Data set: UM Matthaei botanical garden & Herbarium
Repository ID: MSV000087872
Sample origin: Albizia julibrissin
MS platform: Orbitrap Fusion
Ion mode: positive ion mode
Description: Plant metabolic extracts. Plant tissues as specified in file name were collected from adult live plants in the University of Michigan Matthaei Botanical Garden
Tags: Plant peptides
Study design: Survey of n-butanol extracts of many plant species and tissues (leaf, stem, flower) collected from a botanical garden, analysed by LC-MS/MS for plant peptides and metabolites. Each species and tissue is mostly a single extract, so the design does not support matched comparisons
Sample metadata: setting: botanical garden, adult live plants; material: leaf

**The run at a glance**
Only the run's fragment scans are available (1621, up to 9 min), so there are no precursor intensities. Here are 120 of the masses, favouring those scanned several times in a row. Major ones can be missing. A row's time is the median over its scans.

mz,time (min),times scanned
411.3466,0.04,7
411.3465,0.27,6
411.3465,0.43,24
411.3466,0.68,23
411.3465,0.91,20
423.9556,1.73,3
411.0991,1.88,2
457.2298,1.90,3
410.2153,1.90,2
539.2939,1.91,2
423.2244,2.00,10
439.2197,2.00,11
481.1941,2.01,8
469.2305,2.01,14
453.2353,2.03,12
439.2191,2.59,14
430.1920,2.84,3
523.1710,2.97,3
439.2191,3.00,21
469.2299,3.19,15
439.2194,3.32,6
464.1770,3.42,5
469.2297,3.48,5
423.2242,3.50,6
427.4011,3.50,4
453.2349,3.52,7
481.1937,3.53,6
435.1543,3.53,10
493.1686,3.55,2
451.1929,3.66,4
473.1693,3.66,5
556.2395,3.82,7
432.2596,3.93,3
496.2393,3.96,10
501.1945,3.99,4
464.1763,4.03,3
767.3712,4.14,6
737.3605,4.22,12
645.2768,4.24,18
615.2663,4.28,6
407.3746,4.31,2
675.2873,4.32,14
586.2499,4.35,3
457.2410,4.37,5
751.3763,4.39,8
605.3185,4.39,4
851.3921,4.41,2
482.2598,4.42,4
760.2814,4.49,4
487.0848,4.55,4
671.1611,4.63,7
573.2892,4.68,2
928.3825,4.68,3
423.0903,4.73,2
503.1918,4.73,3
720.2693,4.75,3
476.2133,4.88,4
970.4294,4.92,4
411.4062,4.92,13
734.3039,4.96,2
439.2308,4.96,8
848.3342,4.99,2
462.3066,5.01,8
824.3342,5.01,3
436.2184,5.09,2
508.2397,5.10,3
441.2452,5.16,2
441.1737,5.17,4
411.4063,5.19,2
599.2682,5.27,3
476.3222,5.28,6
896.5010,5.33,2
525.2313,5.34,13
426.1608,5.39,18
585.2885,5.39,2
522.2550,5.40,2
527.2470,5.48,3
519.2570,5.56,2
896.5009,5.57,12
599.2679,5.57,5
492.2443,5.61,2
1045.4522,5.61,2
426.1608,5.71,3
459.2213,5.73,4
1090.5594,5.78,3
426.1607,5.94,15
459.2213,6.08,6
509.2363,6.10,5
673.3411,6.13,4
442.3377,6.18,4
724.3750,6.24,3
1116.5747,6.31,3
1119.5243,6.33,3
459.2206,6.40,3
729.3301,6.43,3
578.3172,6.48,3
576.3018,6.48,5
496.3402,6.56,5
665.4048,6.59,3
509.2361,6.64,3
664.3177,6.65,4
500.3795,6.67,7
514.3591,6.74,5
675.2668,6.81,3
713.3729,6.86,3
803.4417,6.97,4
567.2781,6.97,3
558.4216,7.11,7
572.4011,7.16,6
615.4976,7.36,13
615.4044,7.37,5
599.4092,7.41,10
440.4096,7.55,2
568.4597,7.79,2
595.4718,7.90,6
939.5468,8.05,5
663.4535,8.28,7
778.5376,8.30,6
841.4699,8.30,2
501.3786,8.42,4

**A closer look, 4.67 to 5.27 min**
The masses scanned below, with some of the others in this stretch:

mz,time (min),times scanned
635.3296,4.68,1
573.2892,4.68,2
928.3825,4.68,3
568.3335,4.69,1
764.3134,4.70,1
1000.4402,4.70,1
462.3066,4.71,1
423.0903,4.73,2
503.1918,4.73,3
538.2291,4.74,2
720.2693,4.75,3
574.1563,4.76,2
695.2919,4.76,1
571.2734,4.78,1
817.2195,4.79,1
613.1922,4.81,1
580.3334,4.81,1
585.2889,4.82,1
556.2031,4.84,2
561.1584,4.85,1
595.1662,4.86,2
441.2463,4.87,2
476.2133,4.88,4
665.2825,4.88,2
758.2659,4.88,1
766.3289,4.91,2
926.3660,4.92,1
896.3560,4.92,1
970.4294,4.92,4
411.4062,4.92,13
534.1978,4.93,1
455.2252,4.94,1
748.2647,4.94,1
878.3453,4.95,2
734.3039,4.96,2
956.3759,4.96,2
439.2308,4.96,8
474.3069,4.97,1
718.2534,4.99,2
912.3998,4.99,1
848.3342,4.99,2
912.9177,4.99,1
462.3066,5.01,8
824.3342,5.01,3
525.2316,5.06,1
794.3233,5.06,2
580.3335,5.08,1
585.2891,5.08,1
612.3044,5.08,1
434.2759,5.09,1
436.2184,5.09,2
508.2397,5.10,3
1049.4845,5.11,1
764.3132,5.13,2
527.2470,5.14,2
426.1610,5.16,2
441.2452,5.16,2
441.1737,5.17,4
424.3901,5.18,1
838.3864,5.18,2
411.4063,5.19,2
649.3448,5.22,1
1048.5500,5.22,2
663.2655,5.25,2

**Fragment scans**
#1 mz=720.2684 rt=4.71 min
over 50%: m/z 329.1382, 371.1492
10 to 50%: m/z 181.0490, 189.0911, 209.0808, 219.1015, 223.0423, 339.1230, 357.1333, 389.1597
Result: Ion formula probably C31H46NO18+. This scan alone may not settle the call. Confidence 0.74.
Annotated peaks:
  389.1597 C21H25O7+
  371.1492 C21H23O6+
  357.1333 C20H21O6+
  339.1230 C20H19O5+
  329.1382 C19H21O5+
  219.1015 C13H15O3+
  209.0808 C11H13O4+
  189.0911 C12H13O2+

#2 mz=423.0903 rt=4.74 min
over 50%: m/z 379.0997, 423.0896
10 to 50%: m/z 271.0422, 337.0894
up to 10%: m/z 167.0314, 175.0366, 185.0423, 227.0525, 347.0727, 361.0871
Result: Ion C17H20NaO11+, likely [M+Na]+ of C17H20O11; structure open. Confidence 0.99.
Annotated peaks:
  423.0896 C17H20NaO11+ (precursor)
  379.0997 C16H20NaO9+
  337.0894 C14H18NaO8+
  271.0422 C9H12NaO8+
  227.0525 C8H12NaO6+
  175.0366 C8H8NaO3+
Structure candidates for C17H20O11 [M+Na]+, most likely first:
  COC(=O)c1ccccc1OC1OC(COC(=O)CC(=O)O)C(O)C(O)C1O (in silico) 0.21
  none of these 0.79

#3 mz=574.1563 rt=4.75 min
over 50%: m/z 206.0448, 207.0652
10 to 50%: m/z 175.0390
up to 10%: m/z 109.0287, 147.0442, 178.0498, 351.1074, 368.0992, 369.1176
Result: Ion C27H28NO13+, likely [M+H]+ of C27H27NO13; structure open. Confidence 0.98.
Annotated peaks:
  369.1176 C17H21O9+
  351.1074 C17H19O8+
  207.0652 C11H11O4+
  206.0448 C10H8NO4+
  175.0390 C10H7O3+

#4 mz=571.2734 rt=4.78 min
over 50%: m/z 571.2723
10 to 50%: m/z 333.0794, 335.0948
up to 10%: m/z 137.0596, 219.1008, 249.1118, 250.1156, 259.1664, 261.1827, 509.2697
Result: Ion C26H44NaO12+, likely [M+Na]+ of C26H44O12; structure open. Confidence 0.97.
Annotated peaks:
  571.2723 C26H44NaO12+ (precursor)
  335.0948 C11H20NaO10+
  333.0794 C11H18NaO10+
  261.1827 C15H26NaO2+
  259.1664 C15H24NaO2+
  249.1118 C14H17O4+
  219.1008 C11H16NaO3+
  137.0596 C8H9O2+

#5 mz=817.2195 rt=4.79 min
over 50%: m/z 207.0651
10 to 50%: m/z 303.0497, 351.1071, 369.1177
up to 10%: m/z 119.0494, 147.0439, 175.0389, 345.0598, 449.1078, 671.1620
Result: Ion C38H41O20+, likely [M+H]+ of C38H40O20; structure open. Confidence 1.00.
Annotated peaks:
  369.1177 C17H21O9+
  351.1071 C17H19O8+
  303.0497 C15H11O7+
  207.0651 C11H11O4+
  175.0389 C10H7O3+
Structure candidates for C38H40O20 [M+H]+, most likely first:
  COc1cc(C=CC(=O)OC2C(Oc3c(-c4ccc(O)c(O)c4)oc4cc(O)cc(O)c4c3=O)OC(COC3OC(C)C(O)C(O)C3O)C(O)C2O)cc(OC)c1O 0.17
  COc1cc(C=CC(=O)OCC2OC(Oc3c(-c4ccc(O)c(O)c4)oc4cc(O)cc(O)c4c3=O)C(OC3OC(C)C(O)C(O)C3O)C(O)C2O)cc(OC)c1O (in silico) 0.14
  COc1cc(C=CC(=O)OCC2OC(OC3C(Oc4c(-c5ccc(O)c(O)c5)oc5cc(O)cc(O)c5c4=O)OC(C)C(O)C3O)C(O)C(O)C2O)cc(OC)c1O (in silico) 0.03
  none of these 0.66

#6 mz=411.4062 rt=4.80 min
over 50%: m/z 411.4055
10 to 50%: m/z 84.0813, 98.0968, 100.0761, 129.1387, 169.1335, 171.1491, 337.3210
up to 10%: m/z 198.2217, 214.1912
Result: Ion C24H51N4O+, likely [M+H]+ of C24H50N4O; structure open. Confidence 0.98.
Annotated peaks:
  411.4055 C24H51N4O+ (precursor)
  337.3210 C21H41N2O+
  214.1912 C11H24N3O+
  198.2217 C13H28N+
  171.1491 C9H19N2O+
  169.1335 C9H17N2O+
  129.1387 C7H17N2+
  100.0761 C5H10NO+
  98.0968 C6H12N+
  84.0813 C5H10N+
Structure candidates for C24H50N4O [M+H]+, most likely first:
  8-undecyl-1,5,9,13-tetrazacycloheptadecan-6-one, CCCCCCCCCCCC1CC(=O)NCCCNCCCCNCCCN1 0.24
  none of these 0.76

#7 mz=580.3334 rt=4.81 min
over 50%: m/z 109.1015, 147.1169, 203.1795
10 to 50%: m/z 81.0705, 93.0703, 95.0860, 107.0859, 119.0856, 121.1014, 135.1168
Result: Ion C27H50NO12+, likely [M+NH4]+ of C27H46O12; structure open. Confidence 0.99. Likely class: Prenol lipids.
Annotated peaks:
  203.1795 C15H23+
  147.1169 C11H15+
  135.1168 C10H15+
  121.1014 C9H13+
  119.0856 C9H11+
  109.1015 C8H13+
  107.0859 C8H11+
  95.0860 C7H11+
  93.0703 C7H9+
  81.0705 C6H9+

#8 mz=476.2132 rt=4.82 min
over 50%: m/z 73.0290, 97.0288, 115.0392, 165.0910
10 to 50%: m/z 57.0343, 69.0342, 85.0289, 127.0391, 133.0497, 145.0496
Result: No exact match. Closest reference: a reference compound, CC(C)=CCc1cc(OC2OC(COC3OCC(O)(CO)C3O)C(O)C(O)C2O)ccc1O ([M+NH4]+ 490.2283), shifted by -14.0157 (-CH2). Likely C21H30O11, observed as [M+NH4]+. The scaffold is a hypothesis.
Annotated peaks:
  165.0910 C10H13O2+
  145.0496 C6H9O4+
  133.0497 C5H9O4+
  127.0391 C6H7O3+
  115.0392 C5H7O3+
  97.0288 C5H5O2+
  85.0289 C4H5O2+
  73.0290 C3H5O2+
  69.0342 C4H5O+
  57.0343 C3H5O+

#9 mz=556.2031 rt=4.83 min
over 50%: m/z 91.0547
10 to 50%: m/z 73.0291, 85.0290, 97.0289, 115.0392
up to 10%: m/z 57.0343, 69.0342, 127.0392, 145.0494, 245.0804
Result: Ion C25H34NO13+, likely [M+NH4]+ of C25H30O13; structure open. Confidence 1.00.
Annotated peaks:
  245.0804 C14H13O4+
  145.0494 C6H9O4+
  127.0392 C6H7O3+
  115.0392 C5H7O3+
  97.0289 C5H5O2+
  91.0547 C7H7+
  85.0290 C4H5O2+
  73.0291 C3H5O2+
  69.0342 C4H5O+
  57.0343 C3H5O+
Structure candidates for C25H30O13 [M+NH4]+, most likely first:
  O=C(OCc1ccccc1)c1cc(O)ccc1OC1OC(COC2OCC(O)C(O)C2O)C(O)C(O)C1O (in silico) 0.08
  O=C(OCc1ccccc1)c1c(O)cccc1OC1OC(COC2OCC(O)C(O)C2O)C(O)C(O)C1O (in silico) 0.05
  O=C(OCc1ccccc1)c1ccc(OC2OC(COC3OCC(O)C(O)C3O)C(O)C(O)C2O)cc1O 0.04
  none of these 0.83

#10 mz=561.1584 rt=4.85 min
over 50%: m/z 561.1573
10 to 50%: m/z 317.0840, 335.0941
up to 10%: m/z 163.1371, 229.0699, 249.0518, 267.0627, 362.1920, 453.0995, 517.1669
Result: Elutes with scan 9, and together they fit one molecule, C25H30O13, as [M+NH4]+ there and [M+Na]+ here. The ion is then C25H30NaO13+.
Annotated peaks:
  561.1573 C25H30NaO13+ (precursor)
  517.1669 C24H30NaO11+
  453.0995 C18H22NaO12+
  335.0941 C11H20NaO10+
  317.0840 C11H18NaO9+
  267.0627 C14H12NaO4+
  249.0518 C14H10NaO3+
  229.0699 C8H14NaO6+
Structure candidates for C25H30O13 [M+Na]+, most likely first:
  O=C(OCc1ccccc1)c1c(O)cccc1OC1OC(COC2OCC(O)C(O)C2O)C(O)C(O)C1O (in silico) 0.15
  O=C(OCc1ccccc1)c1c(O)cccc1OC1OC(COC2OCC(O)(CO)C2O)C(O)C(O)C1O 0.08
  none of these 0.77

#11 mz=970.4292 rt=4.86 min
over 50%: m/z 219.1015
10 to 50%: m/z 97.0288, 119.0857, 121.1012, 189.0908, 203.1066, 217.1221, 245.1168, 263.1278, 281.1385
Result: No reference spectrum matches. No formula scored well. Small ions: 121.1012 C9H13+, 119.0857 C9H11+, 97.0288 C5H5O2+.

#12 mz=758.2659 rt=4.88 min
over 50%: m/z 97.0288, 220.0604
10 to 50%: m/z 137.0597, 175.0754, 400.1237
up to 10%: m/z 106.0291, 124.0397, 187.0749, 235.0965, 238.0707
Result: Ion formula probably C37H44NO16+. This scan alone may not settle the call. Confidence 0.79.
Annotated peaks:
  400.1237 C17H22NO10+
  238.0707 C11H12NO5+
  220.0604 C11H10NO4+
  175.0754 C11H11O2+
  137.0597 C8H9O2+
  97.0288 C5H5O2+

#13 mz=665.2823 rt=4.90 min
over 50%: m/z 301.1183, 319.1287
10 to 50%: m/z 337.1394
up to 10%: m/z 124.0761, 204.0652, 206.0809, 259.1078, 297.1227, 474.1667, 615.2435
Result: Ion C34H41N4O10+, likely [M+H]+ of C34H40N4O10; structure open. Confidence 0.87. Likely class: Tetrapyrroles and derivatives. This scan alone may not settle the call.
Annotated peaks:
  615.2435 C33H35N4O8+
  474.1667 C26H24N3O6+
  337.1394 C16H21N2O6+
  319.1287 C16H19N2O5+
  301.1183 C16H17N2O4+
  297.1227 C17H17N2O3+
  259.1078 C14H15N2O3+
  204.0652 C11H10NO3+

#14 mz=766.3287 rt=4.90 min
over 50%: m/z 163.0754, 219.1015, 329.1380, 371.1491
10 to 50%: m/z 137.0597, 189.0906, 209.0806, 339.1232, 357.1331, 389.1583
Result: Ion C37H52NO16+, likely [M+NH4]+ of C37H48O16; structure open. Confidence 0.95.
Annotated peaks:
  371.1491 C21H23O6+
  357.1331 C20H21O6+
  339.1232 C20H19O5+
  329.1380 C19H21O5+
  219.1015 C13H15O3+
  209.0806 C11H13O4+
  189.0906 C12H13O2+
  163.0754 C10H11O2+
  137.0597 C8H9O2+

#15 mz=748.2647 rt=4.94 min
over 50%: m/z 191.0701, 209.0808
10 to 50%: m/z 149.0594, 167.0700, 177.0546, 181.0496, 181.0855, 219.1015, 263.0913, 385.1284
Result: Ion formula probably C32H46NO19+. Another ion of the same compound would help confirm this. Confidence 0.52.
Annotated peaks:
  385.1284 C21H21O7+
  263.0913 C14H15O5+
  219.1015 C13H15O3+
  209.0808 C11H13O4+
  191.0701 C11H11O3+
  181.0855 C10H13O3+
  181.0496 C9H9O4+
  177.0546 C10H9O3+
  167.0700 C9H11O3+
  149.0594 C9H9O2+

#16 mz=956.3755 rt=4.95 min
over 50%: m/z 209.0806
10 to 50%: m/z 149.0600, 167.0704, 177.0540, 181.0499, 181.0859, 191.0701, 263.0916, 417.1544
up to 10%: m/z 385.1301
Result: Ion C44H62NO22+, likely [M+NH4]+ of C44H58O22; structure open. Confidence 0.94.
Annotated peaks:
  417.1544 C22H25O8+
  385.1301 C21H21O7+
  263.0916 C14H15O5+
  209.0806 C11H13O4+
  191.0701 C11H11O3+
  181.0859 C10H13O3+
  181.0499 C9H9O4+
  167.0704 C9H11O3+
  149.0600 C9H9O2+

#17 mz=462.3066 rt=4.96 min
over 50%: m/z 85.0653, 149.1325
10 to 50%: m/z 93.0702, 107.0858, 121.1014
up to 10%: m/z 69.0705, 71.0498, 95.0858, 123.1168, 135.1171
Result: Ion C23H44NO8+, likely [M+NH4]+ of C23H40O8; structure open. Confidence 0.85.
Annotated peaks:
  149.1325 C11H17+
  135.1171 C10H15+
  123.1168 C9H15+
  121.1014 C9H13+
  107.0858 C8H11+
  95.0858 C7H11+
  93.0702 C7H9+
  85.0653 C5H9O+
  71.0498 C4H7O+
  69.0705 C5H9+

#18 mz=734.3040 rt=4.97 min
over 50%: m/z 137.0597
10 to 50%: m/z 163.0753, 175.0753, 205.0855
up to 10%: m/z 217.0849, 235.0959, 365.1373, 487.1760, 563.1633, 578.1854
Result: Ion C36H48NO15+, likely [M+NH4]+ of C36H44O15; structure open. Confidence 0.97.
Annotated peaks:
  578.1854 C27H32NO13+
  365.1373 C22H21O5+
  235.0959 C13H15O4+
  205.0855 C12H13O3+
  175.0753 C11H11O2+
  163.0753 C10H11O2+
  137.0597 C8H9O2+

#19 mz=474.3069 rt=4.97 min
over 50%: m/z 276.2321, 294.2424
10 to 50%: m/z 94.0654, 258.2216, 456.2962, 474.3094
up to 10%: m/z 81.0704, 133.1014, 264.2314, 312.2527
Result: Ion formula C24H44NO8+; adduct and structure open. Confidence 0.95.
Annotated peaks:
  474.3094 C24H44NO8+ (precursor)
  456.2962 C24H42NO7+
  312.2527 C18H34NO3+
  294.2424 C18H32NO2+
  276.2321 C18H30NO+
  264.2314 C17H30NO+
  258.2216 C18H28N+
  133.1014 C10H13+
  94.0654 C6H8N+
  81.0704 C6H9+

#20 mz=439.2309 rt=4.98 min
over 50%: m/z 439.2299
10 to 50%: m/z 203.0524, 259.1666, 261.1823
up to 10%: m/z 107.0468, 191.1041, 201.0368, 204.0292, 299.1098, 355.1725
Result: Ion C21H36NaO8+, likely [M+Na]+ of C21H36O8; structure open. Confidence 0.99.
Annotated peaks:
  439.2299 C21H36NaO8+ (precursor)
  355.1725 C16H28NaO7+
  299.1098 C12H20NaO7+
  261.1823 C15H26NaO2+
  259.1666 C15H24NaO2+
  203.0524 C6H12NaO6+
  201.0368 C6H10NaO6+
  191.1041 C10H16NaO2+

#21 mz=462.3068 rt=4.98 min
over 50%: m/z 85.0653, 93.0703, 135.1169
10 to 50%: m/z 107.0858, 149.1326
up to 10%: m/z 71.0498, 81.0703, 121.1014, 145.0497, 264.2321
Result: Ion C23H44NO8+, likely [M+NH4]+ of C23H40O8; structure open. Confidence 0.86.
Annotated peaks:
  264.2321 C17H30NO+
  149.1326 C11H17+
  145.0497 C6H9O4+
  135.1169 C10H15+
  121.1014 C9H13+
  107.0858 C8H11+
  93.0703 C7H9+
  85.0653 C5H9O+
  81.0703 C6H9+
  71.0498 C4H7O+

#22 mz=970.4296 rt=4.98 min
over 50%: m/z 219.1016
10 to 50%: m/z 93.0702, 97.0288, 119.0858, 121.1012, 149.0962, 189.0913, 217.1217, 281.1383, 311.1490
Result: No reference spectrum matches. No formula scored well. Small ions: 121.1012 C9H13+, 119.0858 C9H11+, 97.0288 C5H5O2+, 93.0702 C7H9+.

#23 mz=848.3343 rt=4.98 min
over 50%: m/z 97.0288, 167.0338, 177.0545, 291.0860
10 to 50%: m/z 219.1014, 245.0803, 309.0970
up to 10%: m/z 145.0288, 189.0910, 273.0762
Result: Ion C41H54NO18+, likely [M+NH4]+ of C41H50O18; structure open. Confidence 0.95.
Annotated peaks:
  309.0970 C15H17O7+
  291.0860 C15H15O6+
  273.0762 C15H13O5+
  245.0803 C14H13O4+
  219.1014 C13H15O3+
  189.0910 C12H13O2+
  177.0545 C10H9O3+
  167.0338 C8H7O4+
  145.0288 C9H5O2+
  97.0288 C5H5O2+

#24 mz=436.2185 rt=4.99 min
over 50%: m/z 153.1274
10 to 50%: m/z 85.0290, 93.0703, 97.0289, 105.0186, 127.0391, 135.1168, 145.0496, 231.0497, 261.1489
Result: Ion C19H34NO10+, likely [M+NH4]+ of C19H30O10; structure open. Confidence 0.99.
Annotated peaks:
  261.1489 C16H21O3+
  231.0497 C9H11O7+
  153.1274 C10H17O+
  145.0496 C6H9O4+
  135.1168 C10H15+
  127.0391 C6H7O3+
  105.0186 C3H5O4+
  97.0289 C5H5O2+
  93.0703 C7H9+
  85.0290 C4H5O2+

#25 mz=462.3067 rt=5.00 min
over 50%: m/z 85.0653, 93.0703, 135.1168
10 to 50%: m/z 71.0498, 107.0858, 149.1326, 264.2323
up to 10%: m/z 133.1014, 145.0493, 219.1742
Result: Ion C23H44NO8+, likely [M+NH4]+ of C23H40O8; structure open. Confidence 0.85.
Annotated peaks:
  264.2323 C17H30NO+
  219.1742 C15H23O+
  149.1326 C11H17+
  145.0493 C6H9O4+
  135.1168 C10H15+
  133.1014 C10H13+
  107.0858 C8H11+
  93.0703 C7H9+
  85.0653 C5H9O+
  71.0498 C4H7O+

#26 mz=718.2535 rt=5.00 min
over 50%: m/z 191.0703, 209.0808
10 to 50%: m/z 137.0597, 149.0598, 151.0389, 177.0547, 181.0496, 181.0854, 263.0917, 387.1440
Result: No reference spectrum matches. Tentative formulas, best first: C31H44NO18+, score 0.45.

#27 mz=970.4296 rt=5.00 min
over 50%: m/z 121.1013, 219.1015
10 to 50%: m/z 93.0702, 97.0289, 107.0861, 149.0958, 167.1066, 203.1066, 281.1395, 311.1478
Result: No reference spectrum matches. No formula scored well. Small ions: 121.1013 C9H13+, 107.0861 C8H11+, 97.0289 C5H5O2+, 93.0702 C7H9+.

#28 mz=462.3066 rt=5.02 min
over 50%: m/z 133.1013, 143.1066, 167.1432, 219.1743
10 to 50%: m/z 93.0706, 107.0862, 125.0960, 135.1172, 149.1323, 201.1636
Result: Ion C23H44NO8+, likely [M+NH4]+ of C23H40O8; structure open. Confidence 0.80.
Annotated peaks:
  219.1743 C15H23O+
  201.1636 C15H21+
  167.1432 C11H19O+
  149.1323 C11H17+
  143.1066 C8H15O2+
  135.1172 C10H15+
  133.1013 C10H13+
  125.0960 C8H13O+
  107.0862 C8H11+
  93.0706 C7H9+

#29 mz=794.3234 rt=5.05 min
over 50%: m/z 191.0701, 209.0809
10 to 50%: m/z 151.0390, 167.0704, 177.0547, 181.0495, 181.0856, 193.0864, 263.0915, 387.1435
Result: [M+NH4]+ of C38H48O17; a weak lead is COc1cc(C(O)C(CO)Oc2c(OC)cc(C3OC(c4cc(OC)c(O)c(OC)c4)C4COCC34)cc2OC)ccc1OC1OC(CO)C(O)C(O)C1O or something close to it. Confidence 0.52.
Annotated peaks:
  387.1435 C21H23O7+
  263.0915 C14H15O5+
  209.0809 C11H13O4+
  193.0864 C11H13O3+
  191.0701 C11H11O3+
  181.0856 C10H13O3+
  181.0495 C9H9O4+
  177.0547 C10H9O3+
  167.0704 C9H11O3+
  151.0390 C8H7O3+

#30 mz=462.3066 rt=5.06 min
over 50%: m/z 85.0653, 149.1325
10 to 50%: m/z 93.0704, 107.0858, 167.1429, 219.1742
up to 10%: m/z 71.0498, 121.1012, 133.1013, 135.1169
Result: Ion C23H44NO8+, likely [M+NH4]+ of C23H40O8; structure open. Confidence 0.74.
Annotated peaks:
  219.1742 C15H23O+
  167.1429 C11H19O+
  149.1325 C11H17+
  135.1169 C10H15+
  133.1013 C10H13+
  121.1012 C9H13+
  107.0858 C8H11+
  93.0704 C7H9+
  85.0653 C5H9O+
  71.0498 C4H7O+

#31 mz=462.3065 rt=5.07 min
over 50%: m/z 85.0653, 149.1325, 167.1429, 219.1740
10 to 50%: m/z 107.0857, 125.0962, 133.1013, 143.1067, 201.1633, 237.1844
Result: Ion C23H44NO8+, likely [M+NH4]+ of C23H40O8; structure open. Confidence 0.79.
Annotated peaks:
  237.1844 C15H25O2+
  219.1740 C15H23O+
  201.1633 C15H21+
  167.1429 C11H19O+
  149.1325 C11H17+
  143.1067 C8H15O2+
  133.1013 C10H13+
  125.0962 C8H13O+
  107.0857 C8H11+
  85.0653 C5H9O+

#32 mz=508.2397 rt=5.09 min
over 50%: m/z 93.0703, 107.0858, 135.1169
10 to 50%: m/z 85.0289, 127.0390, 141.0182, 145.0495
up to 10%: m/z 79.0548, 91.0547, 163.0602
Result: Ion C22H38NO12+, likely [M+NH4]+ of C22H34O12; structure open. Confidence 0.95.
Annotated peaks:
  163.0602 C6H11O5+
  145.0495 C6H9O4+
  141.0182 C6H5O4+
  135.1169 C10H15+
  127.0390 C6H7O3+
  107.0858 C8H11+
  93.0703 C7H9+
  91.0547 C7H7+
  85.0289 C4H5O2+
  79.0548 C6H7+

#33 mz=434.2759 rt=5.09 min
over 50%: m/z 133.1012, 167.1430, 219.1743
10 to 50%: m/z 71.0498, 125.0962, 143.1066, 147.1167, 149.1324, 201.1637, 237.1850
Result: Ion C21H40NO8+, likely [M+NH4]+ of C21H36O8; structure open. Confidence 0.99.
Annotated peaks:
  237.1850 C15H25O2+
  219.1743 C15H23O+
  201.1637 C15H21+
  167.1430 C11H19O+
  149.1324 C11H17+
  147.1167 C11H15+
  143.1066 C8H15O2+
  133.1012 C10H13+
  125.0962 C8H13O+
  71.0498 C4H7O+

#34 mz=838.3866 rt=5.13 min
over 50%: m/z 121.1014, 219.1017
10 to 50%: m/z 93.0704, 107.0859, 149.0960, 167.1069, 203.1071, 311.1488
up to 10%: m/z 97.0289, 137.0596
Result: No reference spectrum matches. No formula scored well. Small ions: 121.1014 C9H13+, 107.0859 C8H11+, 97.0289 C5H5O2+, 93.0704 C7H9+.

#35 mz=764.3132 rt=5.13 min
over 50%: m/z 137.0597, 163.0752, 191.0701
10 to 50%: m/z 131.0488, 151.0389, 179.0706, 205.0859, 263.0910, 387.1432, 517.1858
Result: Ion C37H50NO16+, likely [M+NH4]+ of C37H46O16; structure open. Confidence 0.99.
Annotated peaks:
  387.1432 C21H23O7+
  263.0910 C14H15O5+
  205.0859 C12H13O3+
  191.0701 C11H11O3+
  179.0706 C10H11O3+
  163.0752 C10H11O2+
  151.0389 C8H7O3+
  137.0597 C8H9O2+
  131.0488 C9H7O+

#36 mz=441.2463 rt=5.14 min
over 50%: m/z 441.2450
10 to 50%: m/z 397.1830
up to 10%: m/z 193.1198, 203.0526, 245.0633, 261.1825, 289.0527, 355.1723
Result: Ion C21H38NaO8+, likely [M+Na]+ of C21H38O8; structure open. Confidence 0.87.
Annotated peaks:
  441.2450 C21H38NaO8+ (precursor)
  397.1830 C18H30NaO8+
  355.1723 C16H28NaO7+
  261.1825 C15H26NaO2+
  245.0633 C8H14NaO7+
  203.0526 C6H12NaO6+
  193.1198 C10H18NaO2+

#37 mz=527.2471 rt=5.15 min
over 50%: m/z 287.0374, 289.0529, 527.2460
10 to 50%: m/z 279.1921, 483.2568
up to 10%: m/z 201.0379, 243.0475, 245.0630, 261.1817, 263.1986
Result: Ion C24H40NaO11+, likely [M+Na]+ of C24H40O11; structure open. Confidence 0.89.
Annotated peaks:
  527.2460 C24H40NaO11+ (precursor)
  483.2568 C23H40NaO9+
  289.0529 C9H14NaO9+
  287.0374 C9H12NaO9+
  263.1986 C15H28NaO2+
  245.0630 C8H14NaO7+
  243.0475 C8H12NaO7+

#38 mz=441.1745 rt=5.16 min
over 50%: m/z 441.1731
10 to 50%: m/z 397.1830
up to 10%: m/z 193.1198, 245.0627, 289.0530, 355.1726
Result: Comes out with scan 24, and the two masses fit one molecule, C19H30O10, as [M+NH4]+ there and [M+Na]+ here. The ion is then C19H30NaO10+.
Annotated peaks:
  441.1731 C19H30NaO10+ (precursor)
  397.1830 C18H30NaO8+
  355.1726 C16H28NaO7+
  289.0530 C9H14NaO9+

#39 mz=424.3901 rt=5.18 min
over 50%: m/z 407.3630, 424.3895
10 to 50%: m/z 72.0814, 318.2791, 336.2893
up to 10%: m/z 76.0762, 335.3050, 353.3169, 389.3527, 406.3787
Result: Ion C25H50N3O2+, likely [M+H]+ of C25H49N3O2; structure open. Confidence 0.95.
Annotated peaks:
  424.3895 C25H50N3O2+ (precursor)
  407.3630 C25H47N2O2+
  406.3787 C25H48N3O+
  389.3527 C25H45N2O+
  353.3169 C21H41N2O2+
  336.2893 C21H38NO2+
  335.3050 C21H39N2O+
  72.0814 C4H10N+

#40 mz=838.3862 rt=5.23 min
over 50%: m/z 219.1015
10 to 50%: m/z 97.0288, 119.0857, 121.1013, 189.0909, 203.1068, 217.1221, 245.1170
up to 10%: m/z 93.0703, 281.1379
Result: Ion formula probably C39H61NNaO17+. Another ion of the same compound would help confirm this. Confidence 0.52.
Annotated peaks:
  245.1170 C15H17O3+
  219.1015 C13H15O3+
  217.1221 C14H17O2+
  203.1068 C13H15O2+
  189.0909 C12H13O2+
  121.1013 C9H13+
  119.0857 C9H11+
  97.0288 C5H5O2+
  93.0703 C7H9+

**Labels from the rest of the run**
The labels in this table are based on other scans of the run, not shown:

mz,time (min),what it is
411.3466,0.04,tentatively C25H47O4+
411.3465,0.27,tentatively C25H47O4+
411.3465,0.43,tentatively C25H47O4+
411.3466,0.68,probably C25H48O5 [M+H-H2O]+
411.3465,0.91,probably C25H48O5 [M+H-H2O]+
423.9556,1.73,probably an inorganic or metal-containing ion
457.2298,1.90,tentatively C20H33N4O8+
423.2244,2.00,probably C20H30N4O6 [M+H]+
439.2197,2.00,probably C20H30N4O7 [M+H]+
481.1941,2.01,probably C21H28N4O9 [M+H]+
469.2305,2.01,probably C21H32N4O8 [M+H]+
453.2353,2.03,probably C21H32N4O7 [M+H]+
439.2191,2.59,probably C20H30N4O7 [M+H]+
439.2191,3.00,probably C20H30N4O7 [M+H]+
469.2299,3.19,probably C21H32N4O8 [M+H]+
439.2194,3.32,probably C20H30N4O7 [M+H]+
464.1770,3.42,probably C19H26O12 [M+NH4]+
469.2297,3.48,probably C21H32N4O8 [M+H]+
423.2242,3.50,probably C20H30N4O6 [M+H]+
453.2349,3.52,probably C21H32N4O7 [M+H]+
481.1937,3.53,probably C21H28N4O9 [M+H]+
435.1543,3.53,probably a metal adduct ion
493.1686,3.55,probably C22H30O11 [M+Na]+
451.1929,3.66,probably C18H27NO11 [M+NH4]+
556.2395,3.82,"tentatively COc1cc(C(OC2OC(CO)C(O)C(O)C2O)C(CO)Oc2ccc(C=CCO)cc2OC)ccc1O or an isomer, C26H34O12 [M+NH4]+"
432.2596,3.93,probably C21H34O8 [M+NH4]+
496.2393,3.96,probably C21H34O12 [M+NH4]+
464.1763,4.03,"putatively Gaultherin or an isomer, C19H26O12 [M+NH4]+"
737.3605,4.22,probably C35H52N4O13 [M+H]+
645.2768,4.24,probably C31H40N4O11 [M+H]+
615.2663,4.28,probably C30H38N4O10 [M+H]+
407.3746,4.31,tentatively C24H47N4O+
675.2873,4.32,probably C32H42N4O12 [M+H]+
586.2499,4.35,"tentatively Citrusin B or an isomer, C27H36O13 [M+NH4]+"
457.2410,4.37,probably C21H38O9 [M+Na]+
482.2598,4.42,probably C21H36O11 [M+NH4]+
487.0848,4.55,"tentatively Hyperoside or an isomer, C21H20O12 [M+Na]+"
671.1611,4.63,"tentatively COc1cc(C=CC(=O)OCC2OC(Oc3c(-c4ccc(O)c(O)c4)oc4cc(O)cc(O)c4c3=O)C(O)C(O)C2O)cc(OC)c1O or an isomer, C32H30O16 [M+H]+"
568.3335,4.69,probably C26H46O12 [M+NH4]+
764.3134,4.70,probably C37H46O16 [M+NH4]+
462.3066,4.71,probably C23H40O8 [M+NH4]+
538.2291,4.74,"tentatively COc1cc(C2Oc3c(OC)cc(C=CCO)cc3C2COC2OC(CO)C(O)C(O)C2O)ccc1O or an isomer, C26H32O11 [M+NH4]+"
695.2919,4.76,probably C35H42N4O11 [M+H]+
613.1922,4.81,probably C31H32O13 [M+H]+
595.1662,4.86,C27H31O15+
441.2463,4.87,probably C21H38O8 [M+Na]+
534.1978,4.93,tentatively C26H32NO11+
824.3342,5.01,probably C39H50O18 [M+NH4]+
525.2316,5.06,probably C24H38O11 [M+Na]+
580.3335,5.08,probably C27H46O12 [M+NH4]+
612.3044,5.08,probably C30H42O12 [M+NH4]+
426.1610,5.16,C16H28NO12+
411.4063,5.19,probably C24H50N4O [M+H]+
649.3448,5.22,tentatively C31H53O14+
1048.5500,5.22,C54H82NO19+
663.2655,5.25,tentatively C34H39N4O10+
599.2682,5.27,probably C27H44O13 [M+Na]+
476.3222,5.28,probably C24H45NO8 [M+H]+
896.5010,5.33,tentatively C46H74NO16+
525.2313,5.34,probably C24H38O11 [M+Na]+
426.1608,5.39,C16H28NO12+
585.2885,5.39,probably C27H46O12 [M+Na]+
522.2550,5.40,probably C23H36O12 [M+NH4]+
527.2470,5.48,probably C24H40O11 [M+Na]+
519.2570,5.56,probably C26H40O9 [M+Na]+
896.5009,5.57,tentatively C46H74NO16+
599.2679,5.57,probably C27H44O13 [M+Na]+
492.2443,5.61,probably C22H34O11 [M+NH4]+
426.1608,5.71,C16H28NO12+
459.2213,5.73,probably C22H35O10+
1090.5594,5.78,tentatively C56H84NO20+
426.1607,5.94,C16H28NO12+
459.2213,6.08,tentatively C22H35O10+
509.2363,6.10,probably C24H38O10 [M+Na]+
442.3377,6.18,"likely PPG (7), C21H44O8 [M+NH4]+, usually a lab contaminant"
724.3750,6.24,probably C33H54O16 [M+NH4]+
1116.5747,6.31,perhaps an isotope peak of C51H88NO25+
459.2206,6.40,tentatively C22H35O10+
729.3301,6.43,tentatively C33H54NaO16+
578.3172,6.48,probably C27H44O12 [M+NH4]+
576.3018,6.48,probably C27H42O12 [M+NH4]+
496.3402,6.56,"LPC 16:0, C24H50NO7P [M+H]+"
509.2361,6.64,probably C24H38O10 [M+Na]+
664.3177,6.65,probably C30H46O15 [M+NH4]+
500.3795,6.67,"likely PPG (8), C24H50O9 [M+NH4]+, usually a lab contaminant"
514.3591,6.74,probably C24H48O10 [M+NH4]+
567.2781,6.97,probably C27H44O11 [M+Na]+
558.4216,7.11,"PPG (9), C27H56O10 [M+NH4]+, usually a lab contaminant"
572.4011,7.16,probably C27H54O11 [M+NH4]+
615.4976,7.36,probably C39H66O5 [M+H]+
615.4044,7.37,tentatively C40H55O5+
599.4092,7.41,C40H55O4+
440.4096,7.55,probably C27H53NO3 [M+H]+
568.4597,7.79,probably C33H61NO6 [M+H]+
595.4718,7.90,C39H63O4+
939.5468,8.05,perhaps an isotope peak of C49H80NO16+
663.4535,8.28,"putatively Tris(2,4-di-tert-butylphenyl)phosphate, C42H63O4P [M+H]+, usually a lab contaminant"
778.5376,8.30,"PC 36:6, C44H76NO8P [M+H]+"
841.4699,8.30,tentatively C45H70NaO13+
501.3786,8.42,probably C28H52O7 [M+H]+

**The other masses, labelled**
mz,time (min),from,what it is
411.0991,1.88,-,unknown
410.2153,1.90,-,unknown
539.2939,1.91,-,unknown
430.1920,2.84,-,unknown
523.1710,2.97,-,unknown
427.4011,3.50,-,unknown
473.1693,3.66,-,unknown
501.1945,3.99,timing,probably [M+Na]+ of the molecule that gives 496.2393 (C21H34O12)
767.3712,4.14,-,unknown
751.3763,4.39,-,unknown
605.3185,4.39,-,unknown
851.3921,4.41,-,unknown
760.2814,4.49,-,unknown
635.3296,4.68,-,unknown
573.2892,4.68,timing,probably [M+Na]+ of the molecule that gives 568.3335 (C26H46O12)
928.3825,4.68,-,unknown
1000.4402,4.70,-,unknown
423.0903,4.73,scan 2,probably C17H20O11 [M+Na]+
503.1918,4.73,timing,probably [M+H-H2O]+ of the molecule that gives 538.2291 (C26H32O11)
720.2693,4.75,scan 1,tentatively C31H46NO18+
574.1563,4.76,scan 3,probably C27H27NO13 [M+H]+
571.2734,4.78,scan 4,probably C26H44O12 [M+Na]+
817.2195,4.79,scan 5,probably C38H40O20 [M+H]+
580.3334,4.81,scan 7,probably C27H46O12 [M+NH4]+
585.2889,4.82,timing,probably [M+Na]+ of the molecule that gives 580.3334 (C27H46O12)
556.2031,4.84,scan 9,probably C25H30O13 [M+NH4]+
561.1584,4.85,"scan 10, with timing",probably [M+Na]+ of the molecule that gives 556.2031 (C25H30O13)
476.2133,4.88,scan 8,probably C21H30O11 [M+NH4]+
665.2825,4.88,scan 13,probably C34H40N4O10 [M+H]+
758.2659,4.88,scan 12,tentatively C37H44NO16+
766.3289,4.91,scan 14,probably C37H48O16 [M+NH4]+
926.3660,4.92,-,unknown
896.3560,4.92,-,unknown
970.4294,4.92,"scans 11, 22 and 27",unknown
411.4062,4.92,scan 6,probably C24H50N4O [M+H]+
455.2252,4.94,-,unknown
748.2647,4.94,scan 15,tentatively C32H46NO19+
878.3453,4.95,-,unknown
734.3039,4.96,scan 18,probably C36H44O15 [M+NH4]+
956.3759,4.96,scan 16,probably C44H58O22 [M+NH4]+
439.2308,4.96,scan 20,probably C21H36O8 [M+Na]+
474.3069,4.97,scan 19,C24H44NO8+
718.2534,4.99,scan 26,unknown
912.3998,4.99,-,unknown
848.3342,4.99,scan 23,probably C41H50O18 [M+NH4]+
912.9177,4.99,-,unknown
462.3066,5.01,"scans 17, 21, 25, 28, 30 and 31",probably C23H40O8 [M+NH4]+
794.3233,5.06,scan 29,"tentatively COc1cc(C(O)C(CO)Oc2c(OC)cc(C3OC(c4cc(OC)c(O)c(OC)c4)C4COCC34)cc2OC)ccc1OC1OC(CO)C(O)C(O)C1O or an isomer, C38H48O17 [M+NH4]+"
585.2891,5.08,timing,probably [M+Na]+ of the molecule that gives 580.3335 (C27H46O12)
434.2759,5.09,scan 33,probably C21H36O8 [M+NH4]+
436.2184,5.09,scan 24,probably C19H30O10 [M+NH4]+
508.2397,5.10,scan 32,probably C22H34O12 [M+NH4]+
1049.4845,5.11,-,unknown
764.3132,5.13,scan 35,probably C37H46O16 [M+NH4]+
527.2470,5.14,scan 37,probably C24H40O11 [M+Na]+
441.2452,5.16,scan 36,probably C21H38O8 [M+Na]+
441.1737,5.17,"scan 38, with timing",probably [M+Na]+ of the molecule that gives 436.2184 (C19H30O10)
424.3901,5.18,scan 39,probably C25H49N3O2 [M+H]+
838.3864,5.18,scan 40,tentatively C39H61NNaO17+
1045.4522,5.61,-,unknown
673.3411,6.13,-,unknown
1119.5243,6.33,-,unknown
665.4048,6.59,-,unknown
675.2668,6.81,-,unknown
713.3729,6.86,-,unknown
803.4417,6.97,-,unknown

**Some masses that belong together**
- At 3.96 min, 2 masses probably come from one molecule, C21H34O12: 496.2393 [M+NH4]+ and 501.1945 [M+Na]+.
- At 4.69 min, 2 masses probably come from one molecule, C26H46O12: 568.3335 [M+NH4]+ and 573.2892 [M+Na]+.
- At 4.74 min, 2 masses probably come from one molecule, tentatively COc1cc(C2Oc3c(OC)cc(C=CCO)cc3C2COC2OC(CO)C(O)C(O)C2O)ccc1O or an isomer (C26H32O11): 538.2291 [M+NH4]+ and 503.1918 [M+H-H2O]+.
- At 4.81 min, 2 masses probably come from one molecule, C27H46O12: 580.3334 [M+NH4]+ and 585.2889 [M+Na]+.
- At 4.84 min, 2 masses probably come from one molecule, C25H30O13: 556.2031 [M+NH4]+ and 561.1584 [M+Na]+.
- At 5.08 min, 2 masses probably come from one molecule, C27H46O12: 580.3335 [M+NH4]+ and 585.2891 [M+Na]+.
- At 5.09 min, 2 masses probably come from one molecule, C19H30O10: 436.2184 [M+NH4]+ and 441.1737 [M+Na]+.